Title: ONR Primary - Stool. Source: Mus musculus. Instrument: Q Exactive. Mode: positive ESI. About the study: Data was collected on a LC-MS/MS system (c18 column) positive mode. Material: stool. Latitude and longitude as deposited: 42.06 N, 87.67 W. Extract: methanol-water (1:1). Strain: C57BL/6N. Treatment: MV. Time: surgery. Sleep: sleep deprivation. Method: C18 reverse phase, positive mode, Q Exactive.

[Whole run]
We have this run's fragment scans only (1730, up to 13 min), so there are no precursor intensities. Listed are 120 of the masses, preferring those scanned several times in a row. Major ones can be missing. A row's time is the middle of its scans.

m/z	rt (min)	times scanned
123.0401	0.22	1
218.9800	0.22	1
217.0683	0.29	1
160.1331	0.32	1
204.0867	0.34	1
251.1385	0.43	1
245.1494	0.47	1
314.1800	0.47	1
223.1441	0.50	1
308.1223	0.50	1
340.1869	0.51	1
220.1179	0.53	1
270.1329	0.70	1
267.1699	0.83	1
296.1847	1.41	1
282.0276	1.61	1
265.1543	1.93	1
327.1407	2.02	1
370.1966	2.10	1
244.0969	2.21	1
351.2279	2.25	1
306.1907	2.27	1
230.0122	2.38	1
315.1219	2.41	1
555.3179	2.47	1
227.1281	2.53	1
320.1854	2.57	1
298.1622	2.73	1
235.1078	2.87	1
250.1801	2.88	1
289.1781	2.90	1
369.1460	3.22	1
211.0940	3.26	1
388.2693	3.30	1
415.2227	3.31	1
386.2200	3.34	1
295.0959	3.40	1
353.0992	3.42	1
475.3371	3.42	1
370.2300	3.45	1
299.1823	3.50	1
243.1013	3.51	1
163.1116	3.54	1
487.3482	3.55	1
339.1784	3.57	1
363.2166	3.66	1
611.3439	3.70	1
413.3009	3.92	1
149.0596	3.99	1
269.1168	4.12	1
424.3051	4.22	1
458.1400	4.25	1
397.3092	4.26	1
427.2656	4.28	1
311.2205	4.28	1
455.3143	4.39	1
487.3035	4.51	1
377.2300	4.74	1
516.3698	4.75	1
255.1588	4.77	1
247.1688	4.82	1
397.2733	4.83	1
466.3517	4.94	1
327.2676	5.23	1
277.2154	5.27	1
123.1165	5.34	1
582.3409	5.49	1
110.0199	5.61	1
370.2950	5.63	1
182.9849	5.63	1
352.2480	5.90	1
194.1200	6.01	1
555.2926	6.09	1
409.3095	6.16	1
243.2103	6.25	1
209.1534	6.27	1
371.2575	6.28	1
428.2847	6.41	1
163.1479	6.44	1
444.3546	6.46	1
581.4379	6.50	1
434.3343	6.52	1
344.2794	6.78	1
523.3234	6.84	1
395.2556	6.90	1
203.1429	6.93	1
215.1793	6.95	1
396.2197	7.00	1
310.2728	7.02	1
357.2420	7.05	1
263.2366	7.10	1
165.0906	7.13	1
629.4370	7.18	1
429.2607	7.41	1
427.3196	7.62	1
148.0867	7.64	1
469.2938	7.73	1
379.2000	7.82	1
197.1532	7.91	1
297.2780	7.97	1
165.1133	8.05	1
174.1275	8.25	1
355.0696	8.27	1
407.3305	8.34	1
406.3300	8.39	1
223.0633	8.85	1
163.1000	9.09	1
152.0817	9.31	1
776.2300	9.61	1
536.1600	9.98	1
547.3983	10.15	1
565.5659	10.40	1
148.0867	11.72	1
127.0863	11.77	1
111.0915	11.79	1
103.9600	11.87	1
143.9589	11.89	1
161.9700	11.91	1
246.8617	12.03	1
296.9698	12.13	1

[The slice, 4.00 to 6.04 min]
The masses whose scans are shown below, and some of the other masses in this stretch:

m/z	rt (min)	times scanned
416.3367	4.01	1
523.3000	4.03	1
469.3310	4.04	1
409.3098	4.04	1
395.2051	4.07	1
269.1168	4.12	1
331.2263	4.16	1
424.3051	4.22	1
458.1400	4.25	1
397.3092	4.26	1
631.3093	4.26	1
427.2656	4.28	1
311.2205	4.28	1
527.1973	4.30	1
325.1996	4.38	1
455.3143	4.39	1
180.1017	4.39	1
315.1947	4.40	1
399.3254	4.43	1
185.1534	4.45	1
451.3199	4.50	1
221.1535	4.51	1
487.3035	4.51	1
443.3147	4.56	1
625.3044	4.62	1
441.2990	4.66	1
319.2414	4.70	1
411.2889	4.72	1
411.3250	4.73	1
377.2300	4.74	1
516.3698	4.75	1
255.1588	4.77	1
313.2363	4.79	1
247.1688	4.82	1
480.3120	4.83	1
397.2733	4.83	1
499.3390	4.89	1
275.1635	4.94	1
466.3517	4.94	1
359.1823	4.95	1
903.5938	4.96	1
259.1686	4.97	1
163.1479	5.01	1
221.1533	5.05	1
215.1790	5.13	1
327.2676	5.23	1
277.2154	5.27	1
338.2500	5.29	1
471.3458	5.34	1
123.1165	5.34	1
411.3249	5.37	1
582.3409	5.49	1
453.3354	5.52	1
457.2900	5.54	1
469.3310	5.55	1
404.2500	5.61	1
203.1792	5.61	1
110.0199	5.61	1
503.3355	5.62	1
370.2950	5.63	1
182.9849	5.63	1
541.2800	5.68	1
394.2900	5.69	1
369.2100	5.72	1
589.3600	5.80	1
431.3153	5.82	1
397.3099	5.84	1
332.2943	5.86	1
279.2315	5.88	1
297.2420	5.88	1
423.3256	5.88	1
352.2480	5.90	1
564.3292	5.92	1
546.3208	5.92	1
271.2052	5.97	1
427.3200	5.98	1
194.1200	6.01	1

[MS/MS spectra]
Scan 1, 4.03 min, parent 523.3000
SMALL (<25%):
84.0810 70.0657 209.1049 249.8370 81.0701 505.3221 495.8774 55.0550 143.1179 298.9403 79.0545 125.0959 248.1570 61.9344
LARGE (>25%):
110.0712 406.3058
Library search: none. Formula: undetermined. By mass alone: 143.1179 C7H15N2O+, 125.0959 C8H13O+, 110.0712 C5H8N3+, 84.0810 C5H10N+, 81.0701 C6H9+, 79.0545 C6H7+, 70.0657 C4H8N+.

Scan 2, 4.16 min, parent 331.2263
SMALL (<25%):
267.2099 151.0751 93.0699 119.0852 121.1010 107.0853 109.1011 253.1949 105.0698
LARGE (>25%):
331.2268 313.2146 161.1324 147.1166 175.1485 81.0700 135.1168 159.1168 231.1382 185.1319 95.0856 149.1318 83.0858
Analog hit: Androsterone | CC12CCC3C(CCC4CC(O)CCC43C)C1CCC2=O | [M+H-H2O]+ | delta +58.0055 | +C2H2O2. 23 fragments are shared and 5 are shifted. That gives C21H31O3+. The link is tentative.
Annotated peaks: m/z 81.0700 C6H9+; m/z 83.0858 C6H11+; m/z 93.0699 C7H9+; m/z 95.0856 C7H11+; m/z 105.0698 C8H9+; m/z 107.0853 C8H11+; m/z 109.1011 C8H13+; m/z 119.0852 C9H11+; m/z 121.1010 C9H13+; m/z 135.1168 C10H15+; m/z 147.1166 C11H15+; m/z 149.1318 C11H17+; m/z 151.0751 C9H11O2+; m/z 159.1168 C12H15+; m/z 161.1324 C12H17+; m/z 175.1485 C13H19+; m/z 185.1319 C14H17+; m/z 231.1382 C15H19O2+; m/z 313.2146 C21H29O2+ loss of H2O; m/z 331.2268 precursor

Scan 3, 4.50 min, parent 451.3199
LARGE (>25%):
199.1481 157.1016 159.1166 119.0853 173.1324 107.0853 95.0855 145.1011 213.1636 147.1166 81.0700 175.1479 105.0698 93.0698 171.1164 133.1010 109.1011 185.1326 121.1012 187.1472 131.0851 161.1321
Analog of 3-Hydroxy-11-ursen-28,13-olide (CC1CCC23CCC4(C)C5(C)CCC6C(C)(C)C(O)CCC6(C)C5C=CC4(OC2=O)C3C1C); mass difference -4.0313, -H4. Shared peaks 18, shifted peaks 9. Likely C30H42O3, observed as [M+H]+. The formula is firmer than the structure.
Annotated peaks: m/z 81.0700 C6H9+; m/z 93.0698 C7H9+; m/z 95.0855 C7H11+; m/z 105.0698 C8H9+; m/z 107.0853 C8H11+; m/z 109.1011 C8H13+; m/z 119.0853 C9H11+; m/z 121.1012 C9H13+; m/z 131.0851 C10H11+; m/z 133.1010 C10H13+; m/z 145.1011 C11H13+; m/z 147.1166 C11H15+; m/z 157.1016 C12H13+; m/z 159.1166 C12H15+; m/z 161.1321 C12H17+; m/z 171.1164 C13H15+; m/z 173.1324 C13H17+; m/z 175.1479 C13H19+; m/z 185.1326 C14H17+; m/z 187.1472 C14H19+; m/z 199.1481 C15H19+

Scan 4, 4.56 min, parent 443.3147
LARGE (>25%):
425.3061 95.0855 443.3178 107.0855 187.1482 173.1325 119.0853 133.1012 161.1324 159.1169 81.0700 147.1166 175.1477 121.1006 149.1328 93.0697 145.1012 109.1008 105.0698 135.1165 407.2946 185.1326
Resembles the [M+H]+ spectrum of 9-acetyl-17-hydroxy-10,14-dimethyl-20-oxahexacyclo[11.9.0.0<2,10>.0<4,9>.0<14, 19>.0<19,21>]docosane (CC(=O)C12CCCCC1CC1C3CC4OC45CC(O)CCC5(C)C3CCC12C, m/z 387.2894); the precursor differs by +C3H4O. (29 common, 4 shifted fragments) Formula C28H42O4, [M+H]+. The link is tentative.
Annotated peaks: m/z 81.0700 C6H9+; m/z 93.0697 C7H9+; m/z 95.0855 C7H11+; m/z 105.0698 C8H9+; m/z 107.0855 C8H11+; m/z 109.1008 C8H13+; m/z 119.0853 C9H11+; m/z 121.1006 C9H13+; m/z 133.1012 C10H13+; m/z 135.1165 C10H15+; m/z 145.1012 C11H13+; m/z 147.1166 C11H15+; m/z 149.1328 C11H17+; m/z 159.1169 C12H15+; m/z 161.1324 C12H17+; m/z 173.1325 C13H17+; m/z 175.1477 C13H19+; m/z 185.1326 C14H17+; m/z 187.1482 C14H19+; m/z 407.2946 C28H39O2+ loss of 2 H2O; m/z 425.3061 C28H41O3+ loss of H2O; m/z 443.3178 precursor

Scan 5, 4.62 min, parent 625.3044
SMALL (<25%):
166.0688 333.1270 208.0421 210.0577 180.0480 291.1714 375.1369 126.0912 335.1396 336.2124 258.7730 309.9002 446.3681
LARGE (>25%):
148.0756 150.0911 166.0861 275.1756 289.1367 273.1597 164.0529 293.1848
Ion C33H45N4O6S+, likely [M+H]+ of C33H44N4O6S; structure open.
Annotated peaks: m/z 126.0912 C7H12NO+; m/z 148.0756 C9H10NO+; m/z 150.0911 C9H12NO+; m/z 164.0529 C9H10NS+; m/z 166.0688 C9H12NS+; m/z 166.0861 C9H12NO2+; m/z 180.0480 C9H10NOS+; m/z 208.0421 C10H10NO2S+; m/z 210.0577 C10H12NO2S+; m/z 273.1597 C16H21N2O2+; m/z 275.1756 C16H23N2O2+; m/z 289.1367 C16H21N2OS+; m/z 293.1848 C16H25N2O3+; m/z 335.1396 C20H19N2O3+; m/z 336.2124 C14H30N3O6+; m/z 375.1369 C19H23N2O4S+

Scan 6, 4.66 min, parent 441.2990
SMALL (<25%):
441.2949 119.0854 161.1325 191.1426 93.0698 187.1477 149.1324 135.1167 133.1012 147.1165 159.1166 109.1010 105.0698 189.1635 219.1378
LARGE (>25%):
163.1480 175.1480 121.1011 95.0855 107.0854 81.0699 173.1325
Ion C28H41O4+, likely [M+H]+ of C28H40O4; structure open.
Annotated peaks: m/z 81.0699 C6H9+; m/z 93.0698 C7H9+; m/z 95.0855 C7H11+; m/z 105.0698 C8H9+; m/z 107.0854 C8H11+; m/z 109.1010 C8H13+; m/z 119.0854 C9H11+; m/z 121.1011 C9H13+; m/z 133.1012 C10H13+; m/z 135.1167 C10H15+; m/z 147.1165 C11H15+; m/z 149.1324 C11H17+; m/z 159.1166 C12H15+; m/z 161.1325 C12H17+; m/z 163.1480 C12H19+; m/z 173.1325 C13H17+; m/z 175.1480 C13H19+; m/z 187.1477 C14H19+; m/z 189.1635 C14H21+; m/z 191.1426 C13H19O+; m/z 219.1378 C14H19O2+; m/z 441.2949 precursor

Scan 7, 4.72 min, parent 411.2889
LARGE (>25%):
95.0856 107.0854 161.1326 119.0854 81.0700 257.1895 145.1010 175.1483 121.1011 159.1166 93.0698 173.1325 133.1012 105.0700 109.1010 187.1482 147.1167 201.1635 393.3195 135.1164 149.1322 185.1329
Tentative composition C27H39O3+.
Annotated peaks: m/z 81.0700 C6H9+; m/z 93.0698 C7H9+; m/z 95.0856 C7H11+; m/z 105.0700 C8H9+; m/z 107.0854 C8H11+; m/z 109.1010 C8H13+; m/z 119.0854 C9H11+; m/z 121.1011 C9H13+; m/z 133.1012 C10H13+; m/z 135.1164 C10H15+; m/z 145.1010 C11H13+; m/z 147.1167 C11H15+; m/z 149.1322 C11H17+; m/z 159.1166 C12H15+; m/z 161.1326 C12H17+; m/z 173.1325 C13H17+; m/z 175.1483 C13H19+; m/z 185.1329 C14H17+; m/z 187.1482 C14H19+; m/z 201.1635 C15H21+; m/z 257.1895 C18H25O+

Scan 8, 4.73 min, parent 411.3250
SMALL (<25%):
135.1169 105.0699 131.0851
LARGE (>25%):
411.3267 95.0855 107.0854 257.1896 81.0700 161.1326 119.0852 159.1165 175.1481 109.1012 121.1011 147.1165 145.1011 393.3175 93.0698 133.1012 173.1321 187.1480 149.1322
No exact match. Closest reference: 24-oxocholesterol (LMST01010133), CC(C)C(=O)CCC(C)C1CCC2C3CC=C4CC(O)CCC4(C)C3CCC12C ([M+H-H2O]+ 383.3308), shifted by +27.9949 (+CO). 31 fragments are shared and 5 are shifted. Ion formula C28H43O2+. The scaffold is a hypothesis.
Annotated peaks: m/z 81.0700 C6H9+; m/z 93.0698 C7H9+; m/z 95.0855 C7H11+; m/z 105.0699 C8H9+; m/z 107.0854 C8H11+; m/z 109.1012 C8H13+; m/z 119.0852 C9H11+; m/z 121.1011 C9H13+; m/z 131.0851 C10H11+; m/z 133.1012 C10H13+; m/z 135.1169 C10H15+; m/z 145.1011 C11H13+; m/z 147.1165 C11H15+; m/z 149.1322 C11H17+; m/z 159.1165 C12H15+; m/z 161.1326 C12H17+; m/z 173.1321 C13H17+; m/z 175.1481 C13H19+; m/z 187.1480 C14H19+; m/z 257.1896 C18H25O+; m/z 411.3267 precursor

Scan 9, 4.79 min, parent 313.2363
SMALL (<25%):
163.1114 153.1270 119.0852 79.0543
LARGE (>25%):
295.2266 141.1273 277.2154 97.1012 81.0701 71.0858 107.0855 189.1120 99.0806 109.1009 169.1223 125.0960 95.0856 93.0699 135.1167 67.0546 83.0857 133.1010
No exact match. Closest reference: 8-hydroxy-8-(3-octyloxiran-2-yl)octanoic acid, CCCCCCCCC1OC1C(O)CCCCCCC(=O)O ([M+H-H2O]+ 297.2424), shifted by +15.9949 (+O). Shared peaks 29, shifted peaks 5. Ion formula C18H33O4+. The formula is firmer than the structure.
Annotated peaks: m/z 67.0546 C5H7+; m/z 71.0858 C5H11+; m/z 79.0543 C6H7+; m/z 81.0701 C6H9+; m/z 83.0857 C6H11+; m/z 93.0699 C7H9+; m/z 95.0856 C7H11+; m/z 97.1012 C7H13+; m/z 99.0806 C6H11O+; m/z 107.0855 C8H11+; m/z 109.1009 C8H13+; m/z 119.0852 C9H11+; m/z 125.0960 C8H13O+; m/z 135.1167 C10H15+; m/z 141.1273 C9H17O+; m/z 153.1270 C10H17O+; m/z 163.1114 C11H15O+; m/z 277.2154 C18H29O2+ loss of 2 H2O; m/z 295.2266 C18H31O3+ loss of H2O

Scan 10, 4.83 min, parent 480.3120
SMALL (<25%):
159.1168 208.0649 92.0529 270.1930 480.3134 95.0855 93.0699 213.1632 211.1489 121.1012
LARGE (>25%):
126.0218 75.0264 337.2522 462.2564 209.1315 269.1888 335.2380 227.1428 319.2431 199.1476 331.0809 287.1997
Ion C27H46NO4S+, likely [M+H]+ of C27H45NO4S; structure open.
Chance of each structure for C27H45NO4S [M+H]+: CSCCNC(=O)CCC(C)C1CCC2C3C(O)CC4CC(O)CCC4(C)C3CC(=O)C12C (in silico): 0.22; something else: 0.78
Annotated peaks: m/z 75.0264 C3H7S+; m/z 92.0529 C3H10NS+; m/z 93.0699 C7H9+; m/z 95.0855 C7H11+; m/z 121.1012 C9H13+; m/z 126.0218 C2H8NO3S+; m/z 159.1168 C12H15+; m/z 199.1476 C15H19+; m/z 209.1315 C16H17+; m/z 211.1489 C16H19+; m/z 213.1632 C16H21+; m/z 227.1428 C16H19O+; m/z 269.1888 C19H25O+; m/z 287.1997 C19H27O2+; m/z 335.2380 C24H31O+; m/z 337.2522 C24H33O+; m/z 480.3134 precursor

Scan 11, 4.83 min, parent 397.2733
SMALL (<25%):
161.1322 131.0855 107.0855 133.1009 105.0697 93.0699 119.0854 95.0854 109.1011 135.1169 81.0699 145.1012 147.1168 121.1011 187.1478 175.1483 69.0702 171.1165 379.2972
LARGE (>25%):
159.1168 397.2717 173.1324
Tentative composition C26H37O3+.
Annotated peaks: m/z 69.0702 C5H9+; m/z 81.0699 C6H9+; m/z 93.0699 C7H9+; m/z 95.0854 C7H11+; m/z 105.0697 C8H9+; m/z 107.0855 C8H11+; m/z 109.1011 C8H13+; m/z 119.0854 C9H11+; m/z 121.1011 C9H13+; m/z 131.0855 C10H11+; m/z 133.1009 C10H13+; m/z 135.1169 C10H15+; m/z 145.1012 C11H13+; m/z 147.1168 C11H15+; m/z 159.1168 C12H15+; m/z 161.1322 C12H17+; m/z 171.1165 C13H15+; m/z 173.1324 C13H17+; m/z 175.1483 C13H19+; m/z 187.1478 C14H19+; m/z 397.2717 precursor

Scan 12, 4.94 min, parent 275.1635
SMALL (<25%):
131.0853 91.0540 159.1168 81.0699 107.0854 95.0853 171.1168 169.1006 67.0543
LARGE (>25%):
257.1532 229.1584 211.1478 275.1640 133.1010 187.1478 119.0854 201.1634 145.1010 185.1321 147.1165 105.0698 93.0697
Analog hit: a known compound | CC1(C(=O)O)CCCC2(C)C1CCC13CC(CCC21)C1(CO)OC31 | [M+H-H2O]+ | delta -42.0470 | -C3H6. 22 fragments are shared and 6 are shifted. That gives C17H23O3+. Treat the relationship as a lead only.
Annotated peaks: m/z 67.0543 C5H7+; m/z 81.0699 C6H9+; m/z 91.0540 C7H7+; m/z 93.0697 C7H9+; m/z 95.0853 C7H11+; m/z 105.0698 C8H9+; m/z 107.0854 C8H11+; m/z 119.0854 C9H11+; m/z 131.0853 C10H11+; m/z 133.1010 C10H13+; m/z 145.1010 C11H13+; m/z 147.1165 C11H15+; m/z 159.1168 C12H15+; m/z 169.1006 C13H13+; m/z 171.1168 C13H15+; m/z 185.1321 C14H17+ loss of C3H6O3; m/z 201.1634 C15H21+ loss of C2H2O3; m/z 211.1478 C16H19+ loss of CH2O2 + H2O; m/z 229.1584 C16H21O+ loss of CH2O2; m/z 257.1532 C17H21O2+ loss of H2O; m/z 275.1640 precursor

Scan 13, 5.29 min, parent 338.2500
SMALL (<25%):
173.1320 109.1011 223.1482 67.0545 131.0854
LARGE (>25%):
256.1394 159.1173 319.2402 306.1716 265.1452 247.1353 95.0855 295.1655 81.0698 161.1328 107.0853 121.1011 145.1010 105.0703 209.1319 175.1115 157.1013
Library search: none. Formula: undetermined. By mass alone: 161.1328 C12H17+, 159.1173 C12H15+, 131.0854 C10H11+, 121.1011 C9H13+, 109.1011 C8H13+, 107.0853 C8H11+, 105.0703 C8H9+, 95.0855 C7H11+, 81.0698 C6H9+, 67.0545 C5H7+.

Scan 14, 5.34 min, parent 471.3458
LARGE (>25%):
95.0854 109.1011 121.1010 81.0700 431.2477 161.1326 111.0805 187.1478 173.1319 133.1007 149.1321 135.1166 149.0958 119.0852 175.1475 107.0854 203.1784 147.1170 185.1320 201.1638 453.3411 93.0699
The ion is C30H47O4+.
Annotated peaks: m/z 81.0700 C6H9+; m/z 93.0699 C7H9+; m/z 95.0854 C7H11+; m/z 107.0854 C8H11+; m/z 109.1011 C8H13+; m/z 111.0805 C7H11O+; m/z 119.0852 C9H11+; m/z 121.1010 C9H13+; m/z 133.1007 C10H13+; m/z 135.1166 C10H15+; m/z 147.1170 C11H15+; m/z 149.0958 C10H13O+; m/z 149.1321 C11H17+; m/z 161.1326 C12H17+; m/z 173.1319 C13H17+; m/z 175.1475 C13H19+; m/z 185.1320 C14H17+; m/z 187.1478 C14H19+; m/z 201.1638 C15H21+; m/z 203.1784 C15H23+

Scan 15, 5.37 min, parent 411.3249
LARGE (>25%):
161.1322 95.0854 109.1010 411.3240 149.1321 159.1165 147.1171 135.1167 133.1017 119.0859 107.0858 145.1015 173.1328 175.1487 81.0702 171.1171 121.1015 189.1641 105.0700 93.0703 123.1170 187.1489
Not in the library, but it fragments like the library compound (CC(=CCCC(C)C1CCC2(C)C3=CCC4C(C)(C)C(=O)CCC4(C)C3CCC12C)C(=O)O) offset by -44.0262 = -C2H4O. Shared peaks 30, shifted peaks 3. Formula C28H42O2, [M+H]+. The link is tentative.
Annotated peaks: m/z 81.0702 C6H9+; m/z 93.0703 C7H9+; m/z 95.0854 C7H11+; m/z 105.0700 C8H9+; m/z 107.0858 C8H11+; m/z 109.1010 C8H13+; m/z 119.0859 C9H11+; m/z 121.1015 C9H13+; m/z 123.1170 C9H15+; m/z 133.1017 C10H13+; m/z 135.1167 C10H15+; m/z 145.1015 C11H13+; m/z 147.1171 C11H15+; m/z 149.1321 C11H17+; m/z 159.1165 C12H15+; m/z 161.1322 C12H17+; m/z 171.1171 C13H15+; m/z 173.1328 C13H17+; m/z 175.1487 C13H19+; m/z 187.1489 C14H19+; m/z 189.1641 C14H21+; m/z 411.3240 precursor

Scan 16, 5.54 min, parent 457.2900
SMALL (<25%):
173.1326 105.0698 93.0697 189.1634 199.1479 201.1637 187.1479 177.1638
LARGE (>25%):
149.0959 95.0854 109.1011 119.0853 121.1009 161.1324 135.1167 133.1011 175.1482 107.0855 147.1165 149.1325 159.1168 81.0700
Best formula C26H42O5 as [M+Na]+; not identified further.
Annotated peaks: m/z 81.0700 C6H9+; m/z 93.0697 C7H9+; m/z 95.0854 C7H11+; m/z 105.0698 C8H9+; m/z 107.0855 C8H11+; m/z 109.1011 C8H13+; m/z 119.0853 C9H11+; m/z 121.1009 C9H13+; m/z 133.1011 C10H13+; m/z 135.1167 C10H15+; m/z 147.1165 C11H15+; m/z 149.0959 C10H13O+; m/z 149.1325 C11H17+; m/z 159.1168 C12H15+; m/z 161.1324 C12H17+; m/z 173.1326 C13H17+; m/z 175.1482 C13H19+; m/z 177.1638 C13H21+; m/z 187.1479 C14H19+; m/z 189.1634 C14H21+; m/z 199.1479 C15H19+; m/z 201.1637 C15H21+

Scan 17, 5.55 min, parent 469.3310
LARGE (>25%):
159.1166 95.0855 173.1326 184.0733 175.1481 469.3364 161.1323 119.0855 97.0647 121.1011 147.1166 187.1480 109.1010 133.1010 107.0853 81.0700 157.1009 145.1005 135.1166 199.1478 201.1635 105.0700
C30H44O4, [M+H]+: CC1(C(=O)O)CCC2(C)CCC3(C)C(=C2C1)CC(=O)C1C2(C)CCC(=O)C(C)(C)C2CCC13C or an isomer (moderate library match).
Annotated peaks: m/z 81.0700 C6H9+; m/z 95.0855 C7H11+; m/z 105.0700 C8H9+; m/z 107.0853 C8H11+; m/z 109.1010 C8H13+; m/z 119.0855 C9H11+; m/z 121.1011 C9H13+; m/z 133.1010 C10H13+; m/z 135.1166 C10H15+; m/z 145.1005 C11H13+; m/z 147.1166 C11H15+; m/z 157.1009 C12H13+; m/z 159.1166 C12H15+; m/z 161.1323 C12H17+; m/z 173.1326 C13H17+; m/z 175.1481 C13H19+; m/z 187.1480 C14H19+; m/z 199.1478 C15H19+; m/z 469.3364 precursor

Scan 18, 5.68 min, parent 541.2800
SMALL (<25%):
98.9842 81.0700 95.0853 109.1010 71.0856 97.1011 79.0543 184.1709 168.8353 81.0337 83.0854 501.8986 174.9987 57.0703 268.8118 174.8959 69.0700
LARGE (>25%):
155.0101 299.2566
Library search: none. Formula candidates: C26H46NaO8S+ 0.11. By mass alone: 109.1010 C8H13+, 97.1011 C7H13+, 95.0853 C7H11+, 83.0854 C6H11+, 81.0700 C6H9+, 81.0337 C5H5O+, 79.0543 C6H7+, 71.0856 C5H11+, 57.0703 C4H9+.

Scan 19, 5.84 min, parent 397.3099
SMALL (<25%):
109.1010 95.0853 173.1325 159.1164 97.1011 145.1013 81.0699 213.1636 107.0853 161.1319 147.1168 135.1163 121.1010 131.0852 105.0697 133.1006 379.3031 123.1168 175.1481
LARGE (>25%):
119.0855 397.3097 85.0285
The ion is C27H41O2+.
Annotated peaks: m/z 81.0699 C6H9+; m/z 85.0285 C4H5O2+; m/z 95.0853 C7H11+; m/z 97.1011 C7H13+; m/z 105.0697 C8H9+; m/z 107.0853 C8H11+; m/z 109.1010 C8H13+; m/z 119.0855 C9H11+; m/z 121.1010 C9H13+; m/z 123.1168 C9H15+; m/z 131.0852 C10H11+; m/z 133.1006 C10H13+; m/z 135.1163 C10H15+; m/z 145.1013 C11H13+; m/z 147.1168 C11H15+; m/z 159.1164 C12H15+; m/z 161.1319 C12H17+; m/z 173.1325 C13H17+; m/z 175.1481 C13H19+; m/z 213.1636 C16H21+; m/z 397.3097 precursor

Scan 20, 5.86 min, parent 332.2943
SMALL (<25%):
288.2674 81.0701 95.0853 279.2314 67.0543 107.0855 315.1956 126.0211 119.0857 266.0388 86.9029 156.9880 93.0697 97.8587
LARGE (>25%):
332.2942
The ion is C22H38NO+.
Annotated peaks: m/z 67.0543 C5H7+; m/z 81.0701 C6H9+; m/z 93.0697 C7H9+; m/z 95.0853 C7H11+; m/z 107.0855 C8H11+; m/z 119.0857 C9H11+; m/z 288.2674 C20H34N+ loss of C2H4O; m/z 332.2942 precursor

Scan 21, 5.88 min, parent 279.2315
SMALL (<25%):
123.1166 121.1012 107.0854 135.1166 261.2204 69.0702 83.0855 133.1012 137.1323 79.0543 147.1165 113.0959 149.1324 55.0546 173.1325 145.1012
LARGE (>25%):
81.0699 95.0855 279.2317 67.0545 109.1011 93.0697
The ion is C18H31O2+.
Annotated peaks: m/z 55.0546 C4H7+; m/z 67.0545 C5H7+; m/z 69.0702 C5H9+; m/z 79.0543 C6H7+; m/z 81.0699 C6H9+; m/z 83.0855 C6H11+; m/z 93.0697 C7H9+; m/z 95.0855 C7H11+; m/z 107.0854 C8H11+; m/z 109.1011 C8H13+; m/z 113.0959 C7H13O+; m/z 121.1012 C9H13+; m/z 123.1166 C9H15+; m/z 133.1012 C10H13+; m/z 135.1166 C10H15+; m/z 137.1323 C10H17+; m/z 145.1012 C11H13+; m/z 147.1165 C11H15+; m/z 149.1324 C11H17+; m/z 261.2204 C18H29O+ loss of H2O; m/z 279.2317 precursor

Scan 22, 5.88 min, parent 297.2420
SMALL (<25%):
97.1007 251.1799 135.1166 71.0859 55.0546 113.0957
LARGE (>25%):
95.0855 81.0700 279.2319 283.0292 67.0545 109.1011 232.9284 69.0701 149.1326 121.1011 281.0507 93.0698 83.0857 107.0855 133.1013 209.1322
Tentatively the lipid FA 18:1;O2 (C18H34O4, [M+H-H2O]+).
Annotated peaks: m/z 55.0546 C4H7+; m/z 67.0545 C5H7+; m/z 69.0701 C5H9+; m/z 71.0859 C5H11+; m/z 81.0700 C6H9+; m/z 83.0857 C6H11+; m/z 93.0698 C7H9+; m/z 95.0855 C7H11+; m/z 97.1007 C7H13+; m/z 107.0855 C8H11+; m/z 109.1011 C8H13+; m/z 113.0957 C7H13O+; m/z 121.1011 C9H13+; m/z 133.1013 C10H13+; m/z 135.1166 C10H15+; m/z 149.1326 C11H17+; m/z 279.2319 C18H31O2+ loss of H2O

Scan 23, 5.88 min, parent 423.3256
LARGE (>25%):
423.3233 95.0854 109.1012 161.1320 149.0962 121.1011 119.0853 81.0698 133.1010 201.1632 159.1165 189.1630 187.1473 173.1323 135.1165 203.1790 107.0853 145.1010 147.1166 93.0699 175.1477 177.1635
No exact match. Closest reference: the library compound, CC(=CCCC(C)C1CCC2(C)C3=CCC4C(C)(C)C(=O)CCC4(C)C3CCC12C)C(=O)O ([M+H-H2O]+ 437.3414), shifted by -14.0157 (-CH2). (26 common, 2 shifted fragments) That gives C29H43O2+. The formula is firmer than the structure.
Annotated peaks: m/z 81.0698 C6H9+; m/z 93.0699 C7H9+; m/z 95.0854 C7H11+; m/z 107.0853 C8H11+; m/z 109.1012 C8H13+; m/z 119.0853 C9H11+; m/z 121.1011 C9H13+; m/z 133.1010 C10H13+; m/z 135.1165 C10H15+; m/z 145.1010 C11H13+; m/z 147.1166 C11H15+; m/z 159.1165 C12H15+; m/z 161.1320 C12H17+; m/z 173.1323 C13H17+; m/z 175.1477 C13H19+; m/z 187.1473 C14H19+; m/z 189.1630 C14H21+; m/z 201.1632 C15H21+; m/z 203.1790 C15H23+; m/z 423.3233 precursor

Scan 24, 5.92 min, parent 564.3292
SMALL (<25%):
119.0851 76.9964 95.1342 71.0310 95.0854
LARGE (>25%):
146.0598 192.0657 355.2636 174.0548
Ion C34H46NO6+, likely [M+H]+ of C34H45NO6; structure open.
Chance of each structure for C34H45NO6 [M+H]+: CC(CCC(=O)O)C1CCC2C3C(=O)CC4CC(OC(=O)CC5C(=O)Nc6ccccc65)CCC4(C)C3CCC12C (in silico): 0.14; CC(CCC(=O)O)C1CCC2C3CCC4CC(OC(=O)CC5C(=O)Nc6ccccc65)CCC4(C)C3CC(=O)C12C (in silico): 0.05; something else: 0.81
Annotated peaks: m/z 119.0851 C9H11+; m/z 146.0598 C9H8NO+; m/z 174.0548 C10H8NO2+; m/z 192.0657 C10H10NO3+; m/z 355.2636 C24H35O2+

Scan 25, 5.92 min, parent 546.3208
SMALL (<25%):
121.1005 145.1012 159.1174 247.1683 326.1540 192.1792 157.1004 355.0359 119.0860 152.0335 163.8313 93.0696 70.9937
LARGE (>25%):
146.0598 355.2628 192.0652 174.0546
The ion is C34H44NO5+. This ion alone may not settle the call.
Annotated peaks: m/z 119.0860 C9H11+; m/z 121.1005 C9H13+; m/z 145.1012 C11H13+; m/z 146.0598 C9H8NO+; m/z 152.0335 C7H6NO3+; m/z 157.1004 C12H13+; m/z 159.1174 C12H15+; m/z 174.0546 C10H8NO2+; m/z 192.0652 C10H10NO3+; m/z 247.1683 C16H23O2+; m/z 326.1540 C23H20NO+; m/z 355.2628 C24H35O2+

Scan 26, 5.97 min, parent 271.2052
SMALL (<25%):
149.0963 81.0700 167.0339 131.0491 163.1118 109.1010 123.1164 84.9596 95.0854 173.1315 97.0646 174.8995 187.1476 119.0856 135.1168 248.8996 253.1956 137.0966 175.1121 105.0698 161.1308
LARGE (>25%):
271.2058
The ion is C19H27O+.
Chance of each structure for C19H26O [M+H]+: CC12CCCC1C1=CC=C3CC(=O)CCC3(C)C1CC2: 0.18; CC12CCCC1C1C(=O)C=C3C=CCCC3(C)C1CC2: 0.08; CC1CC(=O)C=C2CCC3C(=C21)CCC1(C)CCCC31: 0.07; CC1CC2=CC(=O)CCC2=C2CCC3(C)CCCC3C21: 0.05; something else: 0.62
Annotated peaks: m/z 81.0700 C6H9+; m/z 95.0854 C7H11+; m/z 97.0646 C6H9O+; m/z 105.0698 C8H9+; m/z 109.1010 C8H13+; m/z 119.0856 C9H11+; m/z 123.1164 C9H15+; m/z 131.0491 C9H7O+; m/z 135.1168 C10H15+; m/z 137.0966 C9H13O+; m/z 149.0963 C10H13O+; m/z 163.1118 C11H15O+; m/z 173.1315 C13H17+ loss of C6H10O; m/z 175.1121 C12H15O+ loss of C7H12; m/z 187.1476 C14H19+ loss of C5H8O; m/z 253.1956 C19H25+ loss of H2O; m/z 271.2058 precursor

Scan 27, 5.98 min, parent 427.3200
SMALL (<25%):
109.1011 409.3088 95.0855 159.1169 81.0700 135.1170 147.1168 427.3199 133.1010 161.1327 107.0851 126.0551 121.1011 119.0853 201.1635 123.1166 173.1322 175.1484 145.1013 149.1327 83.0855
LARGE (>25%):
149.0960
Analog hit: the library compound | COC(=O)C1(C)CCC2(C)CCC3(C)C(=C2C1)CC(=O)C1C2(C)CCC(O)C(C)(C)C2CCC13C | [M+H]+ | delta -58.0419 | -C3H6O. (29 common, 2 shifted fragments) Formula C28H42O3, [M+H]+. The formula is firmer than the structure.
Annotated peaks: m/z 81.0700 C6H9+; m/z 83.0855 C6H11+; m/z 95.0855 C7H11+; m/z 107.0851 C8H11+; m/z 109.1011 C8H13+; m/z 119.0853 C9H11+; m/z 121.1011 C9H13+; m/z 123.1166 C9H15+; m/z 133.1010 C10H13+; m/z 135.1170 C10H15+; m/z 145.1013 C11H13+; m/z 147.1168 C11H15+; m/z 149.0960 C10H13O+; m/z 149.1327 C11H17+; m/z 159.1169 C12H15+; m/z 161.1327 C12H17+; m/z 173.1322 C13H17+; m/z 175.1484 C13H19+; m/z 427.3199 precursor

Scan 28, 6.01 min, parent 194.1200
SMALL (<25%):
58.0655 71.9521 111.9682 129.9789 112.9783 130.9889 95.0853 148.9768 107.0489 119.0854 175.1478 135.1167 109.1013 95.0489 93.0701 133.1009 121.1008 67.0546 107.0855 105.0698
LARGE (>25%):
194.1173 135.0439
Ion C11H16NO2+, likely [M+H]+ of C11H15NO2; structure open.
Annotated peaks: m/z 58.0655 C3H8N+; m/z 95.0853 C7H11+ loss of C4H5NO2; m/z 107.0489 C7H7O+ loss of C4H9NO; m/z 119.0854 C9H11+ loss of C2H5NO2; m/z 135.0439 C8H7O2+ loss of C3H9N; m/z 135.1167 C10H15+ loss of CHNO2; m/z 194.1173 precursor

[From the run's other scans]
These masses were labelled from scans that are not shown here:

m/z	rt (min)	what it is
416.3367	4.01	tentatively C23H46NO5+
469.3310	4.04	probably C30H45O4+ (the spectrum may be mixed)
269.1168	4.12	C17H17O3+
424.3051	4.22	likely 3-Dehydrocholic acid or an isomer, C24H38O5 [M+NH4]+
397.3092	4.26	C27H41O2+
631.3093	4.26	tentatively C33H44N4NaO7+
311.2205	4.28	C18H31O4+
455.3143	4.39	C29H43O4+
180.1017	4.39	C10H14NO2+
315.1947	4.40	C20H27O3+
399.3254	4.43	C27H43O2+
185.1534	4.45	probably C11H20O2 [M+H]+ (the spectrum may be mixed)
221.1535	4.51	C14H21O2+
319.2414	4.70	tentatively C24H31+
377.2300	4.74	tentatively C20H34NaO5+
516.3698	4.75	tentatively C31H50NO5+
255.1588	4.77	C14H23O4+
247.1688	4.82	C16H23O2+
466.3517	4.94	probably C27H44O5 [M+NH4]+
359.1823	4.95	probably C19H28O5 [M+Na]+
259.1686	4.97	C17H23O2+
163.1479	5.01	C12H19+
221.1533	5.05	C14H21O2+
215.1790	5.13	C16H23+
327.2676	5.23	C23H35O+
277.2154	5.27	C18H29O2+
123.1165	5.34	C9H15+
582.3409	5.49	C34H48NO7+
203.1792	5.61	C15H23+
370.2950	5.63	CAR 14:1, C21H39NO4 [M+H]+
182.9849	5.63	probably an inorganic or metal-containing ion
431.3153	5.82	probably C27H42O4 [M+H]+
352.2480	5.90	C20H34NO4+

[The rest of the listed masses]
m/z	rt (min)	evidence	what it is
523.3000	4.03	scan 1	unlabelled
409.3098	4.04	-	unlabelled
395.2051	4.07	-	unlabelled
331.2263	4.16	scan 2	C21H31O3+
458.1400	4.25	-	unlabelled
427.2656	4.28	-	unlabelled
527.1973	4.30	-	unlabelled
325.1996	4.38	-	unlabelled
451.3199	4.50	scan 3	probably C30H42O3 [M+H]+
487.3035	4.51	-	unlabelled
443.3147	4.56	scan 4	probably C28H42O4 [M+H]+
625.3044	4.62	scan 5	probably C33H44N4O6S [M+H]+
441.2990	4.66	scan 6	probably C28H40O4 [M+H]+
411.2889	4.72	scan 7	tentatively C27H39O3+
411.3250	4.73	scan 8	C28H43O2+
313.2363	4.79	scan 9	C18H33O4+
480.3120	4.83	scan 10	probably C27H45NO4S [M+H]+
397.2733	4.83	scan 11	tentatively C26H37O3+
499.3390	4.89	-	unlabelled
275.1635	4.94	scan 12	C17H23O3+
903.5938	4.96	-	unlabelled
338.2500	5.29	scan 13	unlabelled
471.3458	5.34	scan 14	C30H47O4+
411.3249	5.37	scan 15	probably C28H42O2 [M+H]+
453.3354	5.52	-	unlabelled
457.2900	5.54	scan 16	probably C26H42O5 [M+Na]+
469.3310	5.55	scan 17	tentatively CC1(C(=O)O)CCC2(C)CCC3(C)C(=C2C1)CC(=O)C1C2(C)CCC(=O)C(C)(C)C2CCC13C or an isomer, C30H44O4 [M+H]+
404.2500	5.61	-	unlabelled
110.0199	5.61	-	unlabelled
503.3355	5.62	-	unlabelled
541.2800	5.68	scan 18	unlabelled
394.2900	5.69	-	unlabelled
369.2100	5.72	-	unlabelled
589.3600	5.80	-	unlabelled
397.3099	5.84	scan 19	C27H41O2+
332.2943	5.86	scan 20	C22H38NO+
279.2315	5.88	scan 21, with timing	probably [M+H-2H2O]+ of the molecule that gives 297.2420 (tentatively FA 18:1;O2)
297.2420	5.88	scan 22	tentatively FA 18:1;O2, C18H34O4 [M+H-H2O]+
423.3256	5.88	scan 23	C29H43O2+
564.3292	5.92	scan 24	probably C34H45NO6 [M+H]+
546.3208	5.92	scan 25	probably C34H44NO5+
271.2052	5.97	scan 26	C19H27O+
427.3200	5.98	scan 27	probably C28H42O3 [M+H]+
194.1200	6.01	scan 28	probably C11H15NO2 [M+H]+

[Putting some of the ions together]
- At 5.88 min, 2 masses probably come from one molecule, tentatively FA 18:1;O2 (C18H34O4): 297.2420 [M+H-H2O]+ and 279.2315 [M+H-2H2O]+.